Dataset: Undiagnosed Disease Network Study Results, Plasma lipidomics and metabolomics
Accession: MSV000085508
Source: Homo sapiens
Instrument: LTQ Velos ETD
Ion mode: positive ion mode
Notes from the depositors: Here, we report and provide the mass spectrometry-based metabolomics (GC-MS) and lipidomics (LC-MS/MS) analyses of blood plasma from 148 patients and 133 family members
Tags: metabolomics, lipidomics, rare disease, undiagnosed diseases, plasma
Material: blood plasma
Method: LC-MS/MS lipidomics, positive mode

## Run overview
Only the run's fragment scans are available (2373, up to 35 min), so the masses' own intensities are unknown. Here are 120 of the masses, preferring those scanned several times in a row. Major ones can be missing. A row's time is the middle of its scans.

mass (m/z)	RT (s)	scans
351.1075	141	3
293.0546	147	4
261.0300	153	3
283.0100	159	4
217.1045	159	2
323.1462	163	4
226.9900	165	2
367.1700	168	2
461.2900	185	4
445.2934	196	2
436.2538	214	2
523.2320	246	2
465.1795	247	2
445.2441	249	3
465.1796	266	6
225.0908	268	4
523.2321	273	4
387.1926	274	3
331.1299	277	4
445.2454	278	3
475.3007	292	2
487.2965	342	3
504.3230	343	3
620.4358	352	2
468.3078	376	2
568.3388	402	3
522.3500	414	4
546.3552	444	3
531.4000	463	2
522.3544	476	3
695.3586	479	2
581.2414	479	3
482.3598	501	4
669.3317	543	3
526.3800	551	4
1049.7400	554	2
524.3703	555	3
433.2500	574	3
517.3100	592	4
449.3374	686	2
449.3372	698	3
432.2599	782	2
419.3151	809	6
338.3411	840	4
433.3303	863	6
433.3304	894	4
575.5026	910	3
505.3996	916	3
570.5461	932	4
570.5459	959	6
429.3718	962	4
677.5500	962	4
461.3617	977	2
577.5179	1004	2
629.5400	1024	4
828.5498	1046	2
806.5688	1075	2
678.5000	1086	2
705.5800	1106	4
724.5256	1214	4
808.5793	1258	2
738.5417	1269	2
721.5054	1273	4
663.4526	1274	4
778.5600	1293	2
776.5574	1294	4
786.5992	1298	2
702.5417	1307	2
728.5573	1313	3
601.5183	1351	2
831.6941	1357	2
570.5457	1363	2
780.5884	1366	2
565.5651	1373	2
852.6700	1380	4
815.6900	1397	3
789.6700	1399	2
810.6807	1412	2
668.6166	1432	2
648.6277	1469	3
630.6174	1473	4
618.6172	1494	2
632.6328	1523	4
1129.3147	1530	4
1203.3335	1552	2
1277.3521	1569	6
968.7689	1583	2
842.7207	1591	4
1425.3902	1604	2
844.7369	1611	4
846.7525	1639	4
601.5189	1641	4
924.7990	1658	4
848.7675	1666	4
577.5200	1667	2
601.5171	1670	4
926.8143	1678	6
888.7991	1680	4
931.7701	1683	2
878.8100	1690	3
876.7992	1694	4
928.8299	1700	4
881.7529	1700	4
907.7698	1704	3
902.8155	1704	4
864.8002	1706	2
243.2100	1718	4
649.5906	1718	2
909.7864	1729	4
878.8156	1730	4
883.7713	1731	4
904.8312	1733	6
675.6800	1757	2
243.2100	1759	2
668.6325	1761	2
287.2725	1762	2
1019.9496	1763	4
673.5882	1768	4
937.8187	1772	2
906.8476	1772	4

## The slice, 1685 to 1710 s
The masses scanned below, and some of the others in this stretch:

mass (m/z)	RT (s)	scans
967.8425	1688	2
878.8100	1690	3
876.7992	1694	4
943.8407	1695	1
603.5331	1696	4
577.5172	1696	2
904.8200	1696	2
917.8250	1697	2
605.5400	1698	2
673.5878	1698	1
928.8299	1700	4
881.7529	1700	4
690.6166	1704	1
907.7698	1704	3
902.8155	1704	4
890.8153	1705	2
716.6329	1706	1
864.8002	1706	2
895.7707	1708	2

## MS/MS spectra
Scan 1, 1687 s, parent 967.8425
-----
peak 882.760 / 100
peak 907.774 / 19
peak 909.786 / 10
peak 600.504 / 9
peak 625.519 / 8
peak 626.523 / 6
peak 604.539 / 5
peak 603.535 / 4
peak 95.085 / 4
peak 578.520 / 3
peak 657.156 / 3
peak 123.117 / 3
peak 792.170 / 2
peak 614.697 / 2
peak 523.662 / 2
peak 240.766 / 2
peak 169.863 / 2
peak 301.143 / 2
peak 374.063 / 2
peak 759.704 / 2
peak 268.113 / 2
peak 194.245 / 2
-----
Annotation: Ion formula probably C61H111N2O6+. This ion alone may not settle the call.

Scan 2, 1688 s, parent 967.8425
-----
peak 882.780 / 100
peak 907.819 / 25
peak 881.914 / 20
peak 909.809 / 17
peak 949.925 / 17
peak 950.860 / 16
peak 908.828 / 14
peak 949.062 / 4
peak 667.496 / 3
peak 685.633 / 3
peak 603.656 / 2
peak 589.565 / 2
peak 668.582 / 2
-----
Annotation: Ion formula probably C61H111N2O6+. This ion alone may not settle the call.

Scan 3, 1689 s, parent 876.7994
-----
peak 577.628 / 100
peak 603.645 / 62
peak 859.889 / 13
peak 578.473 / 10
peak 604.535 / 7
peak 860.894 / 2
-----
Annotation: Ion formula probably C55H106NO6+.
Peak assignments:
- 603.645 C42H83O+
- 577.628 C40H81O+

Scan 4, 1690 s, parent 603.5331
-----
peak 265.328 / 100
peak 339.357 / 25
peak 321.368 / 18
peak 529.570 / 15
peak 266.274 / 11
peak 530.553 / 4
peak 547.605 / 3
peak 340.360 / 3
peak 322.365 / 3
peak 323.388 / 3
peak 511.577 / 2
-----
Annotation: Ion formula probably C39H71O4+. This scan alone may not settle the call. Much of the strong signal is not assigned to this ion.

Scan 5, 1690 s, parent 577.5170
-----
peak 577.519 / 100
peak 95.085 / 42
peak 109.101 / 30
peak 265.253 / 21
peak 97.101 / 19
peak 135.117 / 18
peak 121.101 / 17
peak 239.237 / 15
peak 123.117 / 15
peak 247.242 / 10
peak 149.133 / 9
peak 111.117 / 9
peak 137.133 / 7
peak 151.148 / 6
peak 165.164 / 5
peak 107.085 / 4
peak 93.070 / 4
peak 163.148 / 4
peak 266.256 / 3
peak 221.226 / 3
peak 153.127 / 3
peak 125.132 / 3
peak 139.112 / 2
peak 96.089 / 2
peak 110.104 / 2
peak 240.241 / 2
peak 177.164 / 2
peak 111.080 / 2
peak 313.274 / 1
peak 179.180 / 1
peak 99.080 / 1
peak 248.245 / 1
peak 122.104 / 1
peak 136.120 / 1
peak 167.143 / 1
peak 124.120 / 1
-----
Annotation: Ion formula C37H69O4+; adduct and structure open. Likely class: Glycerolipids.
Peak assignments:
- 577.519 C37H69O4+ precursor
- 265.253 C18H33O+
- 247.242 C18H31+
- 239.237 C16H31O+
- 221.226 C16H29+
- 165.164 C12H21+
- 163.148 C12H19+
- 153.127 C10H17O+
- 151.148 C11H19+
- 149.133 C11H17+
- 139.112 C9H15O+
- 137.133 C10H17+
- 135.117 C10H15+
- 125.132 C9H17+
- 123.117 C9H15+
- 121.101 C9H13+
- 111.117 C8H15+
- 109.101 C8H13+
- 107.085 C8H11+
- 97.101 C7H13+
- 95.085 C7H11+
- 93.070 C7H9+

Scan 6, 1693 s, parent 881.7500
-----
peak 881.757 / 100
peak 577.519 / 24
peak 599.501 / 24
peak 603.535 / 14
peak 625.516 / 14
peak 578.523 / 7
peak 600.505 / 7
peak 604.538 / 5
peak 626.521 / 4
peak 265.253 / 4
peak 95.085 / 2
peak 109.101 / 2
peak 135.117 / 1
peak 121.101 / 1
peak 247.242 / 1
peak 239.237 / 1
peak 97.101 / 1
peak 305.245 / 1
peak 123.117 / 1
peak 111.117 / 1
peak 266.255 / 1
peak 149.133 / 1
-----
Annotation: By mass alone: 135.117 C10H15+, 109.101 C8H13+, 95.085 C7H11+.

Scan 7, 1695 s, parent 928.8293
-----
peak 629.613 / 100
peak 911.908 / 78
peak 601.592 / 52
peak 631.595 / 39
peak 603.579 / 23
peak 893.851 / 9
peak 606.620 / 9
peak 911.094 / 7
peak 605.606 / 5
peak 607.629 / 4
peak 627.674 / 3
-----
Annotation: Ion formula C59H110NO6+; adduct and structure open. This scan alone may not settle the call.

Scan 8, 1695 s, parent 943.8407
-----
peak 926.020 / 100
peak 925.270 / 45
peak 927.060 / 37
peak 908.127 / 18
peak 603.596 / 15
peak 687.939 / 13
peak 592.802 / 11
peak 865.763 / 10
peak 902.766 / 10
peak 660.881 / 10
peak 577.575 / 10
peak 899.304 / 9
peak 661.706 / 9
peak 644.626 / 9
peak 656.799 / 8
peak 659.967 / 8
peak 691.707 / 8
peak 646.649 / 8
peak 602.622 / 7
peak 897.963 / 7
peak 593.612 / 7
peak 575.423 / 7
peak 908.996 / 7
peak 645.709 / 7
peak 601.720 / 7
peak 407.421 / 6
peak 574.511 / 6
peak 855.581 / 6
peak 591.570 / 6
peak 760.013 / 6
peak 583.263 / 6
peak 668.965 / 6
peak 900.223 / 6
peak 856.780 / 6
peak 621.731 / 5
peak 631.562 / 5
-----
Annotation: Ion formula probably C59H111N2O6+. This ion alone may not settle the call.

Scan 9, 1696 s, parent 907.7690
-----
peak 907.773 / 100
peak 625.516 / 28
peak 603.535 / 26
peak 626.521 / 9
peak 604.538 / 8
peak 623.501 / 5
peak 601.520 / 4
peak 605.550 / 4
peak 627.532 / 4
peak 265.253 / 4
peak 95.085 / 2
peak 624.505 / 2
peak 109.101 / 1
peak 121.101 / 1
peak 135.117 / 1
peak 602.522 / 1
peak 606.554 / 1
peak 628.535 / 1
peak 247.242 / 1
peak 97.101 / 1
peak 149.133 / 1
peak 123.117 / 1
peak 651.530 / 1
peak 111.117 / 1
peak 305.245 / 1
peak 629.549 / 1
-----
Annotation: C57H104NaO6+; most likely C57H104O6 as [M+Na]+. No structure assigned. Likely class: Glycerolipids.
Peak assignments:
- 907.773 C57H104NaO6+ precursor
- 627.532 C39H72NaO4+
- 623.501 C39H68NaO4+
- 605.550 C39H73O4+
- 603.535 C39H71O4+
- 601.520 C39H69O4+
- 265.253 C18H33O+
- 135.117 C10H15+
- 121.101 C9H13+
- 109.101 C8H13+
- 95.085 C7H11+

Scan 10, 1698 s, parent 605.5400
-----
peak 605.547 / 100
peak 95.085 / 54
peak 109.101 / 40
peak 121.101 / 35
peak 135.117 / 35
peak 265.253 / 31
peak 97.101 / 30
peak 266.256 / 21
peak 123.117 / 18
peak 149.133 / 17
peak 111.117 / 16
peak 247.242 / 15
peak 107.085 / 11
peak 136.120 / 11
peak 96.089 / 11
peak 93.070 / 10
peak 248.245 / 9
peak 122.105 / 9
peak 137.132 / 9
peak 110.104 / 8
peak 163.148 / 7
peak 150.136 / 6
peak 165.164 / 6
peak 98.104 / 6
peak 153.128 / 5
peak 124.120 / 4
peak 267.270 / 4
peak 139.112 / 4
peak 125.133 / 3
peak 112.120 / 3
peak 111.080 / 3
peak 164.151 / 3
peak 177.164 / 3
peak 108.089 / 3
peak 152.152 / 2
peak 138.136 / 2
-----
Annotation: Ranked ion formulas (unconfirmed): C41H69N2O+ 0.19. By mass alone: 165.164 C12H21+, 163.148 C12H19+, 153.128 C10H17O+, 149.133 C11H17+, 139.112 C9H15O+, 137.132 C10H17+, 135.117 C10H15+, 125.133 C9H17+, 123.117 C9H15+, 121.101 C9H13+, 111.117 C8H15+, 111.080 C7H11O+, 109.101 C8H13+, 107.085 C8H11+, 97.101 C7H13+, 95.085 C7H11+, 93.070 C7H9+.

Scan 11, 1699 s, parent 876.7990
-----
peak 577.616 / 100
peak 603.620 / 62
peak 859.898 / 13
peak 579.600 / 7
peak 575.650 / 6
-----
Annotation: Ion formula probably C55H106NO6+. Likely class: Glycerolipids. This scan alone may not settle the call.
Peak assignments:
- 575.650 C41H83+

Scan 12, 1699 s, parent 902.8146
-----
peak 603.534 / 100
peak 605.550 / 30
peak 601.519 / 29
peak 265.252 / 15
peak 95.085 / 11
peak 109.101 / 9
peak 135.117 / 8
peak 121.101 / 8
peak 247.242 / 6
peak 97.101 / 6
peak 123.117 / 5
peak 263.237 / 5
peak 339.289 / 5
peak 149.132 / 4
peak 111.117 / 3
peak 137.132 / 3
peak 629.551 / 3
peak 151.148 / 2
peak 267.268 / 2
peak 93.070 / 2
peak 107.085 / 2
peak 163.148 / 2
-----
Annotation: Appears at about the same time as scan 9, and the two masses fit one molecule, C57H104O6, as [M+Na]+ there and [M+NH4]+ here. Level 3: TG 54:3 | C57H104O6 | [M+NH4]+.
Peak assignments:
- 605.550 C39H73O4+
- 603.534 C39H71O4+
- 601.519 C39H69O4+
- 339.289 C21H39O3+
- 265.252 C18H33O+
- 263.237 C18H31O+
- 247.242 C18H31+
- 149.132 C11H17+
- 135.117 C10H15+
- 123.117 C9H15+
- 121.101 C9H13+
- 109.101 C8H13+
- 97.101 C7H13+
- 95.085 C7H11+

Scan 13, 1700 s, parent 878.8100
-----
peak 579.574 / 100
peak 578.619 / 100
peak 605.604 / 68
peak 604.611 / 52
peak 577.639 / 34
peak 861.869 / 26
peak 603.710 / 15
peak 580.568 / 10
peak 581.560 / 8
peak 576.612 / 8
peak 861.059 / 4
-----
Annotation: Ion formula probably C55H106NO6+. The selected precursor is its M+2 isotope peak.

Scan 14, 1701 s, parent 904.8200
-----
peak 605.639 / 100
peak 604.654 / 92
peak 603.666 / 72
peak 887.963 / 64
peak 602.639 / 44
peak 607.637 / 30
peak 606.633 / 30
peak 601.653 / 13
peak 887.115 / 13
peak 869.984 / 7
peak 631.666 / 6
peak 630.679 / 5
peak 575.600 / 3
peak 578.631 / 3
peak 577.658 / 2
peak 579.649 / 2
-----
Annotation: Ion formula probably C57H108NO6+. The selected precursor is its M+2 isotope peak.

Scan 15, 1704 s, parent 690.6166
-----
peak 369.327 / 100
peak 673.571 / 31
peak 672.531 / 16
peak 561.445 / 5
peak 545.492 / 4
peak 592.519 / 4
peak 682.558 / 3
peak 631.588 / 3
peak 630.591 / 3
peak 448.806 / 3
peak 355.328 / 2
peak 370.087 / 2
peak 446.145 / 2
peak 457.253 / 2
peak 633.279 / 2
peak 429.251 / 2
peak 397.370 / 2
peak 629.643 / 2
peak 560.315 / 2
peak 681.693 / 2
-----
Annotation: Ion formula probably C47H80NO2+. This scan alone may not settle the call. Much of the strong signal is not assigned to this ion.

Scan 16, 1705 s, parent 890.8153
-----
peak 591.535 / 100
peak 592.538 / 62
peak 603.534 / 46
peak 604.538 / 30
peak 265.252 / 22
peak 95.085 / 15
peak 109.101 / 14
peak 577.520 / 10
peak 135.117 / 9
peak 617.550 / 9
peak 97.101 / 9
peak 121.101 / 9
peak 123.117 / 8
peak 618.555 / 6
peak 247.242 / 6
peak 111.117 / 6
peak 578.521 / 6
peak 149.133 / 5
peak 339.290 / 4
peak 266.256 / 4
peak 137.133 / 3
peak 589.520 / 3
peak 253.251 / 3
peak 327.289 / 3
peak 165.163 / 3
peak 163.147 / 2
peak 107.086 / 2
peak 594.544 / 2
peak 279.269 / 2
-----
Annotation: triacylglycerol; TG 53:2; C56H104O6; [M+NH4]+.
Peak assignments:
- 617.550 C40H73O4+
- 603.534 C39H71O4+
- 591.535 C38H71O4+
- 577.520 C37H69O4+
- 265.252 C18H33O+
- 247.242 C18H31+
- 149.133 C11H17+
- 135.117 C10H15+
- 123.117 C9H15+
- 121.101 C9H13+
- 111.117 C8H15+
- 109.101 C8H13+
- 97.101 C7H13+
- 95.085 C7H11+

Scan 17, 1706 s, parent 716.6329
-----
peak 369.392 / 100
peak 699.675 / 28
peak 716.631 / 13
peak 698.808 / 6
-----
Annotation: Ion formula probably C49H82NO2+. This scan alone may not settle the call. Much of the strong signal is not assigned to this ion.

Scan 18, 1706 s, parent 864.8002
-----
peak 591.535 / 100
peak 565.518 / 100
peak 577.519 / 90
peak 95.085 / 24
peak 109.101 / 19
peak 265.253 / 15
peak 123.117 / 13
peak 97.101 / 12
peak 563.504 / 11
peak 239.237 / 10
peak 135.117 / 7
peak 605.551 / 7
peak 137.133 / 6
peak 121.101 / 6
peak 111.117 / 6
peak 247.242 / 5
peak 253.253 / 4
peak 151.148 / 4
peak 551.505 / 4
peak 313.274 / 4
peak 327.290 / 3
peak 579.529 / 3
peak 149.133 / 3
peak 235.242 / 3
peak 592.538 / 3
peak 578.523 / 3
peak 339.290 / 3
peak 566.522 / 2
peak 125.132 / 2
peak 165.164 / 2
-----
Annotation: Level 3: TG 51:1 | C54H102O6 | [M+NH4]+. Only the total of carbons and double bonds is known.
Peak assignments:
- 605.551 C39H73O4+
- 591.535 C38H71O4+
- 577.519 C37H69O4+
- 565.518 C36H69O4+
- 563.504 C36H67O4+
- 265.253 C18H33O+
- 253.253 C17H33O+
- 247.242 C18H31+
- 239.237 C16H31O+
- 151.148 C11H19+
- 137.133 C10H17+
- 135.117 C10H15+
- 123.117 C9H15+
- 121.101 C9H13+
- 111.117 C8H15+
- 109.101 C8H13+
- 97.101 C7H13+
- 95.085 C7H11+

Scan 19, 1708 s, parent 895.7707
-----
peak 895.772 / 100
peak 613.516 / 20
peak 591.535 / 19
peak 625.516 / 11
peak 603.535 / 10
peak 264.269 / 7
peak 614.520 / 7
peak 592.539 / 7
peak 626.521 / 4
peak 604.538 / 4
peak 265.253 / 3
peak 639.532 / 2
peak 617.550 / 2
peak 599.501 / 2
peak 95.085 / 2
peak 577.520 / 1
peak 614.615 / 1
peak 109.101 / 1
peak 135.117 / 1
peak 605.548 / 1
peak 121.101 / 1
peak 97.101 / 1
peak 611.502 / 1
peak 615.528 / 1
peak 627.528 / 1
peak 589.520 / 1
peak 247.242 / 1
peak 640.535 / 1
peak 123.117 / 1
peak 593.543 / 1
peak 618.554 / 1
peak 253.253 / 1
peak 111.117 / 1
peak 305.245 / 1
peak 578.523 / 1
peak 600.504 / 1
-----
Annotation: Elutes with scan 16, and the two masses fit one molecule, C56H104O6, as [M+NH4]+ there and [M+Na]+ here. The ion is then C56H104NaO6+.
Peak assignments:
- 895.772 C56H104NaO6+ precursor
- 639.532 C40H72NaO4+
- 625.516 C39H70NaO4+
- 617.550 C40H73O4+
- 611.502 C38H68NaO4+
- 603.535 C39H71O4+
- 591.535 C38H71O4+
- 577.520 C37H69O4+
- 265.253 C18H33O+
- 135.117 C10H15+
- 121.101 C9H13+
- 109.101 C8H13+
- 97.101 C7H13+
- 95.085 C7H11+

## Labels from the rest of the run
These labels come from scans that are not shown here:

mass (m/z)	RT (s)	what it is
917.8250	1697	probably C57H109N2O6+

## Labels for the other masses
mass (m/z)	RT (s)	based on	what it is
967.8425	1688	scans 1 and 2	tentatively C61H111N2O6+
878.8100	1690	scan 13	perhaps an isotope peak of C55H106NO6+
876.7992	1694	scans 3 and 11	tentatively C55H106NO6+
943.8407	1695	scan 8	tentatively C59H111N2O6+
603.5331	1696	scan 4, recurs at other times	tentatively C39H71O4+ (the spectrum may be mixed) (perhaps background, or a peak's tail)
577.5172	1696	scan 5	C37H69O4+
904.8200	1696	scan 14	perhaps an isotope peak of C57H108NO6+
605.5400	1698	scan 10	unlabelled
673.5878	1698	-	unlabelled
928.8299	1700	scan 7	probably C59H110NO6+
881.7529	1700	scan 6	unlabelled
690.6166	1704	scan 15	tentatively C47H80NO2+ (the spectrum may be mixed)
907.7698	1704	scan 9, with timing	probably [M+Na]+ of the molecule that gives 902.8155 (TG 54:3)
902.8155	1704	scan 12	TG 54:3, C57H104O6 [M+NH4]+
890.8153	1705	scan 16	TG 53:2, C56H104O6 [M+NH4]+
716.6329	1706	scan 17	tentatively C49H82NO2+ (the spectrum may be mixed)
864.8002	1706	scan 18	TG 51:1, C54H102O6 [M+NH4]+
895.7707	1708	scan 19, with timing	probably [M+Na]+ of the molecule that gives 890.8153 (TG 53:2)

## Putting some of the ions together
- At 1704 s, 2 masses probably come from one molecule, TG 54:3 (C57H104O6): 902.8155 [M+NH4]+ and 907.7698 [M+Na]+.
- At 1705 s, 2 masses probably come from one molecule, TG 53:2 (C56H104O6): 890.8153 [M+NH4]+ and 895.7707 [M+Na]+.